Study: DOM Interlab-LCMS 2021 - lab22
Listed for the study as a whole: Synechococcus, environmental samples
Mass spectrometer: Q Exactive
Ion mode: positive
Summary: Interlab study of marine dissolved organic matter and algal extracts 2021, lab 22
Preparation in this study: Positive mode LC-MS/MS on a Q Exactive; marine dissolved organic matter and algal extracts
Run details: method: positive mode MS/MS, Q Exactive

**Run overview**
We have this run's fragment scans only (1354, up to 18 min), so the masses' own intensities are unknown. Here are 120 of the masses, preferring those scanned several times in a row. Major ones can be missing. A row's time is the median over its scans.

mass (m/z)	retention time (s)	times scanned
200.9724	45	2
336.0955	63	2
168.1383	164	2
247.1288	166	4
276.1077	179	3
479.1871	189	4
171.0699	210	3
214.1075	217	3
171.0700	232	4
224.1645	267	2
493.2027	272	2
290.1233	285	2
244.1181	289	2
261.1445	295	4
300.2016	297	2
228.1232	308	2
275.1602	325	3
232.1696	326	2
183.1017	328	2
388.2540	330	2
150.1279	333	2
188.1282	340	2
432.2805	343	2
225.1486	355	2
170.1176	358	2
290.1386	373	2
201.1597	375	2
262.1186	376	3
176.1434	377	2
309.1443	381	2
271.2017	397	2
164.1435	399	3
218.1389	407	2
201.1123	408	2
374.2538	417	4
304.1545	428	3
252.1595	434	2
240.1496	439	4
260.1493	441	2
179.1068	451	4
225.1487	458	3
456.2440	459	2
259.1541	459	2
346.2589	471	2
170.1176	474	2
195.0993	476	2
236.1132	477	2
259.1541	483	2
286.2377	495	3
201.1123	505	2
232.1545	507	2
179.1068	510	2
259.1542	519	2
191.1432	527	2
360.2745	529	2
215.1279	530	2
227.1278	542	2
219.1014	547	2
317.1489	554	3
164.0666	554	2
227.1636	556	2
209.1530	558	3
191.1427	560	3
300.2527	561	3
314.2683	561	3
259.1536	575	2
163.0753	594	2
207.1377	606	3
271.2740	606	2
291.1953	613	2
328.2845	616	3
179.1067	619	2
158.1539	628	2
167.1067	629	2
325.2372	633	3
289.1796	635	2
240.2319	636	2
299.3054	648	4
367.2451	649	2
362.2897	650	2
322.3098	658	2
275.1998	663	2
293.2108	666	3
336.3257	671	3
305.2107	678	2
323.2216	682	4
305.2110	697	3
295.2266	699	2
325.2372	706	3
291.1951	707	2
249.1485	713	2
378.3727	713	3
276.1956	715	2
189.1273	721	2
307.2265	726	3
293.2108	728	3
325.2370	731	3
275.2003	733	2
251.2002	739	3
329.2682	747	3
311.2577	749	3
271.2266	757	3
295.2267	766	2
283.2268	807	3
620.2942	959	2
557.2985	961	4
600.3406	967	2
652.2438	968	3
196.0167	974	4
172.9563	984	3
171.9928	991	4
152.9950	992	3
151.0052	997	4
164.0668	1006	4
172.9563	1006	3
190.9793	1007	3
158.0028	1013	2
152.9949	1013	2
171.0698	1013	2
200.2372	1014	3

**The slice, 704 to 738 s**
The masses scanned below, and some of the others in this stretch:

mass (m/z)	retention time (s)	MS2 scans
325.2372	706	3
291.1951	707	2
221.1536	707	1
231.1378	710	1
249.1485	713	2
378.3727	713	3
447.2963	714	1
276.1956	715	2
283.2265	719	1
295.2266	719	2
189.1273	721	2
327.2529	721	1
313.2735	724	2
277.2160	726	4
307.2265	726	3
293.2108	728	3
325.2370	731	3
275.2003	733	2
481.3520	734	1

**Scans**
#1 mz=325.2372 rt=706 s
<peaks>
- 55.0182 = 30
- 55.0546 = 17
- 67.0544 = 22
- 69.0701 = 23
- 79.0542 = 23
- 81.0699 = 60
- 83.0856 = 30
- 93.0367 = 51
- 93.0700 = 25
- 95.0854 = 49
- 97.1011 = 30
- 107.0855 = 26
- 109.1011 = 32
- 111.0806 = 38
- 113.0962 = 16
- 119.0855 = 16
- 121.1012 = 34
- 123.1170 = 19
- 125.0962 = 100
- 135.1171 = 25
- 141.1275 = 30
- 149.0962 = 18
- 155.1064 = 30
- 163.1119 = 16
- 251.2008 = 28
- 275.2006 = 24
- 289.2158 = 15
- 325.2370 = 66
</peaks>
Composition C19H33O4+; not identified further.
Peak assignments:
55.0182: C3H3O+
55.0546: C4H7+
67.0544: C5H7+
69.0701: C5H9+
79.0542: C6H7+
81.0699: C6H9+
83.0856: C6H11+
93.0700: C7H9+
95.0854: C7H11+
97.1011: C7H13+
107.0855: C8H11+
109.1011: C8H13+
111.0806: C7H11O+
113.0962: C7H13O+
119.0855: C9H11+
121.1012: C9H13+
123.1170: C9H15+
125.0962: C8H13O+
135.1171: C10H15+
141.1275: C9H17O+
149.0962: C10H13O+
155.1064: C9H15O2+
163.1119: C11H15O+
251.2008: C16H27O2+
275.2006: C18H27O2+
289.2158: C19H29O2+
325.2370: precursor

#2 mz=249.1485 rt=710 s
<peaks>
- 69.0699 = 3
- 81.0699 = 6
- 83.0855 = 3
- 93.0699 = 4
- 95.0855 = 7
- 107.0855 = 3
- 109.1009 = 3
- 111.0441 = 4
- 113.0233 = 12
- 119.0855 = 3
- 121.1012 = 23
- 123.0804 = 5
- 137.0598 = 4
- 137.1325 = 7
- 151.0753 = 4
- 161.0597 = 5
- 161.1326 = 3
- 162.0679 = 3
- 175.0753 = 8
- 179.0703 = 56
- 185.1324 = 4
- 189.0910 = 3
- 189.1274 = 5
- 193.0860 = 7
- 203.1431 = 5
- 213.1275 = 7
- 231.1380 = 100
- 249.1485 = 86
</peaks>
Likely formula C15H20O3 ([M+H]+, ion C15H21O3+).
Peak assignments:
81.0699: C6H9+
95.0855: C7H11+
113.0233: C5H5O3+
121.1012: C9H13+
123.0804: C8H11O+
137.1325: C10H17+
161.0597: C10H9O2+
175.0753: C11H11O2+
179.0703: C10H11O3+
189.1274: C13H17O+
193.0860: C11H13O3+
203.1431: C14H19O+
213.1275: C15H17O+
231.1380: C15H19O2+
249.1485: precursor

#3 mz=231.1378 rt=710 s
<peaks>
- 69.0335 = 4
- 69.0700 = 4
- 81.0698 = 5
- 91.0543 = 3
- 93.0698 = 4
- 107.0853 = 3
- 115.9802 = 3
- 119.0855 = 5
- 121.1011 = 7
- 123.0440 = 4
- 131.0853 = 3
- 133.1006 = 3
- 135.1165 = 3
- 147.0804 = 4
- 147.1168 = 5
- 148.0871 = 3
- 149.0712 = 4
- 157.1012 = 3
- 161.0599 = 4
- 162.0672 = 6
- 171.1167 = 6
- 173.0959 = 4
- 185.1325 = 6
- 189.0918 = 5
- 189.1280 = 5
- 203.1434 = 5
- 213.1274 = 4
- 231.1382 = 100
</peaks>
Appears at about the same time as scan 2, and the two masses fit one molecule, C15H20O3, as [M+H]+ there and [M+H-H2O]+ here. So this ion is probably C15H19O2+.
Peak assignments:
69.0335: C4H5O+
69.0700: C5H9+
81.0698: C6H9+
91.0543: C7H7+
93.0698: C7H9+
107.0853: C8H11+
119.0855: C9H11+
121.1011: C9H13+
123.0440: C7H7O2+
131.0853: C10H11+
133.1006: C10H13+
135.1165: C10H15+
147.0804: C10H11O+
147.1168: C11H15+
157.1012: C12H13+
161.0599: C10H9O2+
162.0672: C10H10O2+•
171.1167: C13H15+
173.0959: C12H13O+
185.1325: C14H17+
189.0918: C12H13O2+
189.1280: C13H17O+
203.1434: C14H19O+
213.1274: C15H17O+
231.1382: precursor

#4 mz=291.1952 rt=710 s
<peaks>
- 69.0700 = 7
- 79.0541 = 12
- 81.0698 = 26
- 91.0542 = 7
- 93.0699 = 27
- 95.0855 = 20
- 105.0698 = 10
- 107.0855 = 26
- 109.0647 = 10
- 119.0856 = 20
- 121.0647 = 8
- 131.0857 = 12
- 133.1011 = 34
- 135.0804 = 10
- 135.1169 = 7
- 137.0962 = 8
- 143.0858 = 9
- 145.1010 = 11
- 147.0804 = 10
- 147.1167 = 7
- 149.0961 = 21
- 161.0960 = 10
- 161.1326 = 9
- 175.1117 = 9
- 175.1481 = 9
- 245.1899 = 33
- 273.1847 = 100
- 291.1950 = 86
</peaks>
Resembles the [M+H-2H2O]+ spectrum of FA 18:2;O3 (m/z 293.2111); the precursor differs by -H2. Ion formula C18H27O3+. The formula is firmer than the structure.
Peak assignments:
69.0700: C5H9+
79.0541: C6H7+
81.0698: C6H9+
91.0542: C7H7+
93.0699: C7H9+
95.0855: C7H11+
105.0698: C8H9+
107.0855: C8H11+
109.0647: C7H9O+
119.0856: C9H11+
121.0647: C8H9O+
131.0857: C10H11+
133.1011: C10H13+
135.0804: C9H11O+
135.1169: C10H15+
137.0962: C9H13O+
143.0858: C11H11+
145.1010: C11H13+
147.0804: C10H11O+
147.1167: C11H15+
149.0961: C10H13O+
161.0960: C11H13O+
161.1326: C12H17+
245.1899: C17H25O+
273.1847: C18H25O2+
291.1950: precursor

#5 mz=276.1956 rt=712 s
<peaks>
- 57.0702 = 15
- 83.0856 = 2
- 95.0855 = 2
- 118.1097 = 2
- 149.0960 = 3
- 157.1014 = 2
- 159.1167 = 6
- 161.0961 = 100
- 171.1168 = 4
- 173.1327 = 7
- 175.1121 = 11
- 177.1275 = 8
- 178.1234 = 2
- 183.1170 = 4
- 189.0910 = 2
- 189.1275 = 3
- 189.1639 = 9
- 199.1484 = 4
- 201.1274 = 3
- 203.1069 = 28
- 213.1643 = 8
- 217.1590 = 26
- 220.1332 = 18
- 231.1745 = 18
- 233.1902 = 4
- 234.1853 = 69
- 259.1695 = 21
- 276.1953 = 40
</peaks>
Composition C17H26NO2+; not identified further.
Peak assignments:
57.0702: C4H9+
159.1167: C12H15+
161.0961: C11H13O+
171.1168: C13H15+
173.1327: C13H17+
175.1121: C12H15O+
177.1275: C12H17O+
189.1639: C14H21+
203.1069: C13H15O2+
213.1643: C16H21+
217.1590: C15H21O+
220.1332: C13H18NO2+
231.1745: C16H23O+
234.1853: C15H24NO+
259.1695: C17H23O2+
276.1953: precursor

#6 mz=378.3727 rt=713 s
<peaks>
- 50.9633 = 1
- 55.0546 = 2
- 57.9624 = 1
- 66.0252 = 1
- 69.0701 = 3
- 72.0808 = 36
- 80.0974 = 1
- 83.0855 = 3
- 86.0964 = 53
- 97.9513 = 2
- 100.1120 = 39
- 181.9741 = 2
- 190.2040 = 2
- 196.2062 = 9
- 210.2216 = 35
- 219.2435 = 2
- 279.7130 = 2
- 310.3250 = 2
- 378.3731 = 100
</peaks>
Ion formula probably C25H48NO+.
Peak assignments:
69.0701: C5H9+
72.0808: C4H10N+
83.0855: C6H11+
86.0964: C5H12N+
100.1120: C6H14N+
196.2062: C13H26N+
210.2216: C14H28N+
378.3731: precursor

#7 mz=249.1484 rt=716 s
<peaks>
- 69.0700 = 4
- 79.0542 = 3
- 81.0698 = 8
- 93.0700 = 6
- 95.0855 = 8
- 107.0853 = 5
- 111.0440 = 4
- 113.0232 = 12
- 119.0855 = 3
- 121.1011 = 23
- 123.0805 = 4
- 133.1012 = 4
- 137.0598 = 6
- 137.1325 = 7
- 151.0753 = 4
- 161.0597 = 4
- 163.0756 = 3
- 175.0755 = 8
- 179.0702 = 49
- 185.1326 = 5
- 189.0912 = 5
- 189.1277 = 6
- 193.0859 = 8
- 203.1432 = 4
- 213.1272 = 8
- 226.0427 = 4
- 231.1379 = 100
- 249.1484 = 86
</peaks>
Likely formula C15H20O3 ([M+H]+, ion C15H21O3+).
Peak assignments:
69.0700: C5H9+
81.0698: C6H9+
93.0700: C7H9+
95.0855: C7H11+
107.0853: C8H11+
113.0232: C5H5O3+
121.1011: C9H13+
123.0805: C8H11O+
137.0598: C8H9O2+
137.1325: C10H17+
161.0597: C10H9O2+
175.0755: C11H11O2+
179.0702: C10H11O3+
185.1326: C14H17+
189.0912: C12H13O2+
189.1277: C13H17O+
193.0859: C11H13O3+
203.1432: C14H19O+
213.1272: C15H17O+
231.1379: C15H19O2+
249.1484: precursor

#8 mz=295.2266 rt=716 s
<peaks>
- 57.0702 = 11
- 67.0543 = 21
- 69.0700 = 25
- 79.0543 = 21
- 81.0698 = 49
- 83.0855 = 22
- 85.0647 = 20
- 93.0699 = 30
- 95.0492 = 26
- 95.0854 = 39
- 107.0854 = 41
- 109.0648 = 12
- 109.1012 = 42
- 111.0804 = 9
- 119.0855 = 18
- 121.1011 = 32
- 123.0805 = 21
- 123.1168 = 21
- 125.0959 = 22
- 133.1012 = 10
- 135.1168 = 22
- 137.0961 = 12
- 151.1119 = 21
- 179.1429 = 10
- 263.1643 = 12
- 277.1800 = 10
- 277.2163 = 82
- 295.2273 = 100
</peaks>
Composition C18H31O3+; not identified further.
Peak assignments:
57.0702: C4H9+
67.0543: C5H7+
69.0700: C5H9+
79.0543: C6H7+
81.0698: C6H9+
83.0855: C6H11+
85.0647: C5H9O+
93.0699: C7H9+
95.0492: C6H7O+
95.0854: C7H11+
107.0854: C8H11+
109.0648: C7H9O+
109.1012: C8H13+
111.0804: C7H11O+
119.0855: C9H11+
121.1011: C9H13+
123.0805: C8H11O+
123.1168: C9H15+
125.0959: C8H13O+
133.1012: C10H13+
135.1168: C10H15+
137.0961: C9H13O+
151.1119: C10H15O+
179.1429: C12H19O+
277.2163: C18H29O2+
295.2273: precursor

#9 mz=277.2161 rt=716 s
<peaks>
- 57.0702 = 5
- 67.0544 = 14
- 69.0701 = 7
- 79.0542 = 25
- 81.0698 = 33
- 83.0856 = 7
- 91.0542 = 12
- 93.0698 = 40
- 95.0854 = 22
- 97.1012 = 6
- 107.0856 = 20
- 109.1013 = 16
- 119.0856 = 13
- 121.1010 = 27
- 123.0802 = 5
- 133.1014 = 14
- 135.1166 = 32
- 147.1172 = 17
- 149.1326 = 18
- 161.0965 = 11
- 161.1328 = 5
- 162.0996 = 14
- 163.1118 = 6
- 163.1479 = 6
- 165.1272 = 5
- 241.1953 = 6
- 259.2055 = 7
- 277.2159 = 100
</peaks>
Composition C18H29O2+; not identified further.
Peak assignments:
57.0702: C4H9+
67.0544: C5H7+
69.0701: C5H9+
79.0542: C6H7+
81.0698: C6H9+
83.0856: C6H11+
91.0542: C7H7+
93.0698: C7H9+
95.0854: C7H11+
97.1012: C7H13+
107.0856: C8H11+
109.1013: C8H13+
119.0856: C9H11+
121.1010: C9H13+
123.0802: C8H11O+
133.1014: C10H13+
135.1166: C10H15+
147.1172: C11H15+
149.1326: C11H17+
161.0965: C11H13O+
161.1328: C12H17+
163.1118: C11H15O+
163.1479: C12H19+
165.1272: C11H17O+
241.1953: C18H25+
259.2055: C18H27O+
277.2159: precursor

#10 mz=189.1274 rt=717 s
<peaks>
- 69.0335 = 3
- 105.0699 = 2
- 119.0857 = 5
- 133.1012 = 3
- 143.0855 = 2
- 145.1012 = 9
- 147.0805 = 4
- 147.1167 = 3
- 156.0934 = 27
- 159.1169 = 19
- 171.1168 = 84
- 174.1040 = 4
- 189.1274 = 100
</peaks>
Composition C13H17O+; not identified further.
Peak assignments:
119.0857: C9H11+
145.1012: C11H13+
147.0805: C10H11O+
156.0934: C12H12+•
159.1169: C12H15+
171.1168: C13H15+
189.1274: precursor

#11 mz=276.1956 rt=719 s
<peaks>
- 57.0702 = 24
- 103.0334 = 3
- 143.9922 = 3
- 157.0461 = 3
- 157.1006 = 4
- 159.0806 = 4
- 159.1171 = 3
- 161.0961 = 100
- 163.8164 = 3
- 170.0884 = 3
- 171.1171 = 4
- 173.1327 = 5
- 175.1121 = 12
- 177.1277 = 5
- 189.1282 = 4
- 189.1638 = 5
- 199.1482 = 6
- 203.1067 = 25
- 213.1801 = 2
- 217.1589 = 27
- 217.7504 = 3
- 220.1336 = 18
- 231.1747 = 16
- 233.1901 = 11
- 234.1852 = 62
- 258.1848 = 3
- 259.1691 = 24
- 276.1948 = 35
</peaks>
Composition C17H26NO2+; not identified further.
Peak assignments:
57.0702: C4H9+
159.0806: C11H11O+
161.0961: C11H13O+
173.1327: C13H17+
175.1121: C12H15O+
177.1277: C12H17O+
189.1638: C14H21+
199.1482: C15H19+
203.1067: C13H15O2+
217.1589: C15H21O+
220.1336: C13H18NO2+
231.1747: C16H23O+
233.1901: C16H25O+
234.1852: C15H24NO+
259.1691: C17H23O2+
276.1948: precursor

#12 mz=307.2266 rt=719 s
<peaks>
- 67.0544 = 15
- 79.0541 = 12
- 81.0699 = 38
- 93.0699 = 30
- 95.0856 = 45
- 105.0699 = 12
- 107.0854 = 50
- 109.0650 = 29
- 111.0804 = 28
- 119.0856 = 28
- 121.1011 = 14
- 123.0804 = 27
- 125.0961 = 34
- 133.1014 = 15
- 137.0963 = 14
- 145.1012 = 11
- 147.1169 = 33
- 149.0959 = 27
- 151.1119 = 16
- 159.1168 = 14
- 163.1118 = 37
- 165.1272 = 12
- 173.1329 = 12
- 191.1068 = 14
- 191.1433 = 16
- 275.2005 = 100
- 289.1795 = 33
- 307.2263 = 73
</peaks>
Composition C19H31O3+; not identified further.
Peak assignments:
67.0544: C5H7+
79.0541: C6H7+
81.0699: C6H9+
93.0699: C7H9+
95.0856: C7H11+
105.0699: C8H9+
107.0854: C8H11+
109.0650: C7H9O+
111.0804: C7H11O+
119.0856: C9H11+
121.1011: C9H13+
123.0804: C8H11O+
125.0961: C8H13O+
133.1014: C10H13+
137.0963: C9H13O+
145.1012: C11H13+
147.1169: C11H15+
149.0959: C10H13O+
151.1119: C10H15O+
159.1168: C12H15+
163.1118: C11H15O+
165.1272: C11H17O+
173.1329: C13H17+
191.1068: C12H15O2+
191.1433: C13H19O+
275.2005: C18H27O2+
307.2263: precursor

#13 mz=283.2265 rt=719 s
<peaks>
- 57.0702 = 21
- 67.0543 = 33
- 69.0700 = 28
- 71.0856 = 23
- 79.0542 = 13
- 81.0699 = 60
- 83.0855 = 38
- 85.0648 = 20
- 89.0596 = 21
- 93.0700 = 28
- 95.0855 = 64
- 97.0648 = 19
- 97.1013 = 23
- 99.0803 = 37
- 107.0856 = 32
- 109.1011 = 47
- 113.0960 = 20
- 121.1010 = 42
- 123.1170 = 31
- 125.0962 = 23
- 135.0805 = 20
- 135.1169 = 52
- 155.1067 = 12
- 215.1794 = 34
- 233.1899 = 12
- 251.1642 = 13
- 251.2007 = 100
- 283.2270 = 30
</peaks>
Likely formula C17H30O3 ([M+H]+, ion C17H31O3+).
Peak assignments:
57.0702: C4H9+
67.0543: C5H7+
69.0700: C5H9+
71.0856: C5H11+
79.0542: C6H7+
81.0699: C6H9+
83.0855: C6H11+
85.0648: C5H9O+
93.0700: C7H9+
95.0855: C7H11+
97.0648: C6H9O+
97.1013: C7H13+
99.0803: C6H11O+
107.0856: C8H11+
109.1011: C8H13+
113.0960: C7H13O+
121.1010: C9H13+
123.1170: C9H15+
125.0962: C8H13O+
135.0805: C9H11O+
135.1169: C10H15+
155.1067: C9H15O2+
215.1794: C16H23+
233.1899: C16H25O+
251.2007: C16H27O2+
283.2270: precursor

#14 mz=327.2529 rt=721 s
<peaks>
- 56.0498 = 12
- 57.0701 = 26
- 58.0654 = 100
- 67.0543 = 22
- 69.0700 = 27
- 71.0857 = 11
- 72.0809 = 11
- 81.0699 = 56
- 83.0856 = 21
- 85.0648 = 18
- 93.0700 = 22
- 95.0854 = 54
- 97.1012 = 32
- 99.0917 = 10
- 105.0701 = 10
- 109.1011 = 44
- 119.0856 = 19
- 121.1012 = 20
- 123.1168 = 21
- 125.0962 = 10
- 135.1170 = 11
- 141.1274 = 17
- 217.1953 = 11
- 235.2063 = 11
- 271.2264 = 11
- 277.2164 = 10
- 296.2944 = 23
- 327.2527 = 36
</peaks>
Composition C19H35O4+; not identified further.
Peak assignments:
57.0701: C4H9+
67.0543: C5H7+
69.0700: C5H9+
71.0857: C5H11+
81.0699: C6H9+
83.0856: C6H11+
85.0648: C5H9O+
93.0700: C7H9+
95.0854: C7H11+
97.1012: C7H13+
105.0701: C8H9+
109.1011: C8H13+
119.0856: C9H11+
121.1012: C9H13+
123.1168: C9H15+
125.0962: C8H13O+
135.1170: C10H15+
141.1274: C9H17O+
217.1953: C16H25+
235.2063: C16H27O+
271.2264: C16H31O3+
277.2164: C18H29O2+
327.2527: precursor

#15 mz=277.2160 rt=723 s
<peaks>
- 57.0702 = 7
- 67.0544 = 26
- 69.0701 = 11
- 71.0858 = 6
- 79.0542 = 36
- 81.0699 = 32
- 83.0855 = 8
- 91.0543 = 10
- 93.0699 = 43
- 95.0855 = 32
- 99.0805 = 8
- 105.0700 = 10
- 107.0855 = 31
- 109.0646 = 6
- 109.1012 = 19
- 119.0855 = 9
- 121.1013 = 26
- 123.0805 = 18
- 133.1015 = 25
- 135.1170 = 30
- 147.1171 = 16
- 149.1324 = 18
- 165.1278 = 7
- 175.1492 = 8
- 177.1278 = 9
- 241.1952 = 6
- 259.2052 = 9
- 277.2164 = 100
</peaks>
Composition C18H29O2+; not identified further.
Peak assignments:
57.0702: C4H9+
67.0544: C5H7+
69.0701: C5H9+
71.0858: C5H11+
79.0542: C6H7+
81.0699: C6H9+
83.0855: C6H11+
91.0543: C7H7+
93.0699: C7H9+
95.0855: C7H11+
99.0805: C6H11O+
105.0700: C8H9+
107.0855: C8H11+
109.0646: C7H9O+
109.1012: C8H13+
119.0855: C9H11+
121.1013: C9H13+
123.0805: C8H11O+
133.1015: C10H13+
135.1170: C10H15+
147.1171: C11H15+
149.1324: C11H17+
165.1278: C11H17O+
177.1278: C12H17O+
241.1952: C18H25+
259.2052: C18H27O+
277.2164: precursor

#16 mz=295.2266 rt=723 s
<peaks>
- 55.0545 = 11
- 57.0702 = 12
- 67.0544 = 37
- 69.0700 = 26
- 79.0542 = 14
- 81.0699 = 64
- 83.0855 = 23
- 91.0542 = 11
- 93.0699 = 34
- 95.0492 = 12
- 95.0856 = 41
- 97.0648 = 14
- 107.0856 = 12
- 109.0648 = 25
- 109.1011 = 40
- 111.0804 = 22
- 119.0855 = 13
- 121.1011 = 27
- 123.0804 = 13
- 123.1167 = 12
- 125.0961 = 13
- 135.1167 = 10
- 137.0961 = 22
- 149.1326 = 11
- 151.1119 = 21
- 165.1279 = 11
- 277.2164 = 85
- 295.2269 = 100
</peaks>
Composition C18H31O3+; not identified further.
Peak assignments:
55.0545: C4H7+
57.0702: C4H9+
67.0544: C5H7+
69.0700: C5H9+
79.0542: C6H7+
81.0699: C6H9+
83.0855: C6H11+
91.0542: C7H7+
93.0699: C7H9+
95.0492: C6H7O+
95.0856: C7H11+
97.0648: C6H9O+
107.0856: C8H11+
109.0648: C7H9O+
109.1011: C8H13+
111.0804: C7H11O+
119.0855: C9H11+
121.1011: C9H13+
123.0804: C8H11O+
123.1167: C9H15+
125.0961: C8H13O+
135.1167: C10H15+
137.0961: C9H13O+
149.1326: C11H17+
151.1119: C10H15O+
165.1279: C11H17O+
277.2164: C18H29O2+
295.2269: precursor

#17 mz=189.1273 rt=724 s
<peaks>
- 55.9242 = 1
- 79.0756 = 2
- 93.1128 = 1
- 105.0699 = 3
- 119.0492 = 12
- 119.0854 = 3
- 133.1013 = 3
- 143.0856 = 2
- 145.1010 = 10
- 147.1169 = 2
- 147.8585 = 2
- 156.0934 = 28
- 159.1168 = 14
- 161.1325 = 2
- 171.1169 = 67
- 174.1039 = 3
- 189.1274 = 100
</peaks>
Composition C13H17O+; not identified further.
Peak assignments:
105.0699: C8H9+
119.0492: C8H7O+
119.0854: C9H11+
133.1013: C10H13+
145.1010: C11H13+
156.0934: C12H12+•
159.1168: C12H15+
171.1169: C13H15+
189.1274: precursor

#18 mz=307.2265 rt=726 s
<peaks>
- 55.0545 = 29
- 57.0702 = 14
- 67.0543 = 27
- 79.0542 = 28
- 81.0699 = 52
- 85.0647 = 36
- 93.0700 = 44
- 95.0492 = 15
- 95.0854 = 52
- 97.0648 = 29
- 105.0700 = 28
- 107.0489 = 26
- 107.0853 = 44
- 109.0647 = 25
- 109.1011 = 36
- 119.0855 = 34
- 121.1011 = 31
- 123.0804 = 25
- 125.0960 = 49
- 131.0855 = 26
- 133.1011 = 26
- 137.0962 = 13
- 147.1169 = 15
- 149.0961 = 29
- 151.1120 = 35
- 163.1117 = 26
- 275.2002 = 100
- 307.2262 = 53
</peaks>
Composition C19H31O3+; not identified further.
Candidates for C19H30O3 [M+H]+, with the chance of each:
CCC=CCC1C(=O)C=CC1CCCCCCCC(=O)OC, p=0.10
none of these, p=0.90
Peak assignments:
55.0545: C4H7+
57.0702: C4H9+
67.0543: C5H7+
79.0542: C6H7+
81.0699: C6H9+
85.0647: C5H9O+
93.0700: C7H9+
95.0492: C6H7O+
95.0854: C7H11+
97.0648: C6H9O+
105.0700: C8H9+
107.0489: C7H7O+
107.0853: C8H11+
109.0647: C7H9O+
109.1011: C8H13+
119.0855: C9H11+
121.1011: C9H13+
123.0804: C8H11O+
125.0960: C8H13O+
131.0855: C10H11+
133.1011: C10H13+
137.0962: C9H13O+
147.1169: C11H15+
149.0961: C10H13O+
151.1120: C10H15O+
163.1117: C11H15O+
275.2002: C18H27O2+
307.2262: precursor

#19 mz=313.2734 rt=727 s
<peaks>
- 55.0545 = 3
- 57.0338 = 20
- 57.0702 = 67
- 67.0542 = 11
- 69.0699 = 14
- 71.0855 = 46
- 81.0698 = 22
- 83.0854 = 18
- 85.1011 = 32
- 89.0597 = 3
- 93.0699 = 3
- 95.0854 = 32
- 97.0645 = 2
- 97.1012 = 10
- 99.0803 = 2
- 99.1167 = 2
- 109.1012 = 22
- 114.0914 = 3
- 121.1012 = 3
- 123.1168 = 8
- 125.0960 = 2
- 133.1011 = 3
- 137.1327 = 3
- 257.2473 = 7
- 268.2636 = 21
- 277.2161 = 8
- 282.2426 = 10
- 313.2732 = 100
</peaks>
Composition C19H37O3+; not identified further. Likely class: Glycerolipids.
Peak assignments:
55.0545: C4H7+
57.0338: C3H5O+
57.0702: C4H9+
67.0542: C5H7+
69.0699: C5H9+
71.0855: C5H11+
81.0698: C6H9+
83.0854: C6H11+
85.1011: C6H13+
93.0699: C7H9+
95.0854: C7H11+
97.1012: C7H13+
109.1012: C8H13+
123.1168: C9H15+
133.1011: C10H13+
257.2473: C16H33O2+
313.2732: precursor

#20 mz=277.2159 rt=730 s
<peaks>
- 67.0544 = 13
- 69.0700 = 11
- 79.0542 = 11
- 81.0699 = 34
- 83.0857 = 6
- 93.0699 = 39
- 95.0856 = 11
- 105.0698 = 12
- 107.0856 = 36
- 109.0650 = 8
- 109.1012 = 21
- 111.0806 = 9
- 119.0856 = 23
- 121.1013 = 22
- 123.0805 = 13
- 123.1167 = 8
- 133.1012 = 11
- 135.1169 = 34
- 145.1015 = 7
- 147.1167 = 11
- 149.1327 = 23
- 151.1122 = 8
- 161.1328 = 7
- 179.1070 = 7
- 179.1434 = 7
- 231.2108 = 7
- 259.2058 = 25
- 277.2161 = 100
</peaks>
Composition C18H29O2+; not identified further.
Peak assignments:
67.0544: C5H7+
69.0700: C5H9+
79.0542: C6H7+
81.0699: C6H9+
83.0857: C6H11+
93.0699: C7H9+
95.0856: C7H11+
105.0698: C8H9+
107.0856: C8H11+
109.0650: C7H9O+
109.1012: C8H13+
111.0806: C7H11O+
119.0856: C9H11+
121.1013: C9H13+
123.0805: C8H11O+
123.1167: C9H15+
133.1012: C10H13+
135.1169: C10H15+
145.1015: C11H13+
147.1167: C11H15+
149.1327: C11H17+
151.1122: C10H15O+
161.1328: C12H17+
179.1070: C11H15O2+
179.1434: C12H19O+
231.2108: C17H27+
259.2058: C18H27O+
277.2161: precursor

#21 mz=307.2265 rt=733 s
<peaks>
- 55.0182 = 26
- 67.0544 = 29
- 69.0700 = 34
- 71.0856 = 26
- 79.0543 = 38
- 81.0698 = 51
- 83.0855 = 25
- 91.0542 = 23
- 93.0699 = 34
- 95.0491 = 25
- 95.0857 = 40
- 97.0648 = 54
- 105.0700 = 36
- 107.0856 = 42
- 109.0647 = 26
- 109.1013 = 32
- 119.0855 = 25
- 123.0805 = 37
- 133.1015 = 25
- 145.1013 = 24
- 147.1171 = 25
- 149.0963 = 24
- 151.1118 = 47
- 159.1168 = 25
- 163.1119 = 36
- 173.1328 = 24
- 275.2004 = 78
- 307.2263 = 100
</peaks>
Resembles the [M+H-H2O]+ spectrum of FA 18:3;O2 (m/z 293.2111); the precursor differs by +CH2. Ion formula C19H31O3+. Reads as one more CH2 (methylated form or homolog). The formula is firmer than the structure.
Peak assignments:
55.0182: C3H3O+
67.0544: C5H7+
69.0700: C5H9+
79.0543: C6H7+
81.0698: C6H9+
83.0855: C6H11+
91.0542: C7H7+
93.0699: C7H9+
95.0491: C6H7O+
95.0857: C7H11+
97.0648: C6H9O+
105.0700: C8H9+
107.0856: C8H11+
109.0647: C7H9O+
109.1013: C8H13+
119.0855: C9H11+
123.0805: C8H11O+
133.1015: C10H13+
145.1013: C11H13+
147.1171: C11H15+
149.0963: C10H13O+
151.1118: C10H15O+
159.1168: C12H15+
163.1119: C11H15O+
173.1328: C13H17+
275.2004: C18H27O2+
307.2263: precursor

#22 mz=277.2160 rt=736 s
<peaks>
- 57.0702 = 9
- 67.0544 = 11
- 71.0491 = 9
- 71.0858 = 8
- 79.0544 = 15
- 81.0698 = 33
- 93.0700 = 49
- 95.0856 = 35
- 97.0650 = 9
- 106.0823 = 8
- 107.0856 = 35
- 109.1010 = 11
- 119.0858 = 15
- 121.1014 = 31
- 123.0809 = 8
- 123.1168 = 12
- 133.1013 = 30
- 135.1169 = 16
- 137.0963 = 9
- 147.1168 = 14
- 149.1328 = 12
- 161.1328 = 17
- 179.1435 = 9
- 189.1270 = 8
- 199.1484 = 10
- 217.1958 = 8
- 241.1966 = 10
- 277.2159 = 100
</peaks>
Composition C18H29O2+; not identified further. Likely class: Fatty Acyls.
Peak assignments:
57.0702: C4H9+
67.0544: C5H7+
71.0491: C4H7O+
71.0858: C5H11+
79.0544: C6H7+
81.0698: C6H9+
93.0700: C7H9+
95.0856: C7H11+
97.0650: C6H9O+
107.0856: C8H11+
109.1010: C8H13+
119.0858: C9H11+
121.1014: C9H13+
123.0809: C8H11O+
123.1168: C9H15+
133.1013: C10H13+
135.1169: C10H15+
137.0963: C9H13O+
147.1168: C11H15+
149.1328: C11H17+
161.1328: C12H17+
179.1435: C12H19O+
189.1270: C13H17O+
199.1484: C15H19+
217.1958: C16H25+
277.2159: precursor

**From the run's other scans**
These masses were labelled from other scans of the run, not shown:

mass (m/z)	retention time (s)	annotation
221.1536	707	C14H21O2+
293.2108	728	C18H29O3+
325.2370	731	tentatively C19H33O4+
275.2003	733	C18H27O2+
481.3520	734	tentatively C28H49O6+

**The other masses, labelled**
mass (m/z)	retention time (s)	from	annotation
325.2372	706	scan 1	C19H33O4+
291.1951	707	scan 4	C18H27O3+
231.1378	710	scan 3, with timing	probably [M+H-H2O]+ of the molecule that gives 249.1485 (C15H20O3)
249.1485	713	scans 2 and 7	probably C15H20O3 [M+H]+
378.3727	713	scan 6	tentatively C25H48NO+
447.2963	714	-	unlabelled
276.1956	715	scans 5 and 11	C17H26NO2+
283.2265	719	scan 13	probably C17H30O3 [M+H]+
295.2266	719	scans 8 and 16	C18H31O3+
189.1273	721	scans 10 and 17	C13H17O+
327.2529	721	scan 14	C19H35O4+
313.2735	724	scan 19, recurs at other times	C19H37O3+ (perhaps background, or a peak's tail)
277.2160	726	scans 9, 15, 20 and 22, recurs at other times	C18H29O2+ (perhaps background, or a peak's tail)
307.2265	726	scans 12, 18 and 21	C19H31O3+

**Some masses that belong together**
- At 713 s, 2 masses probably come from one molecule, C15H20O3: 249.1485 [M+H]+ and 231.1378 [M+H-H2O]+.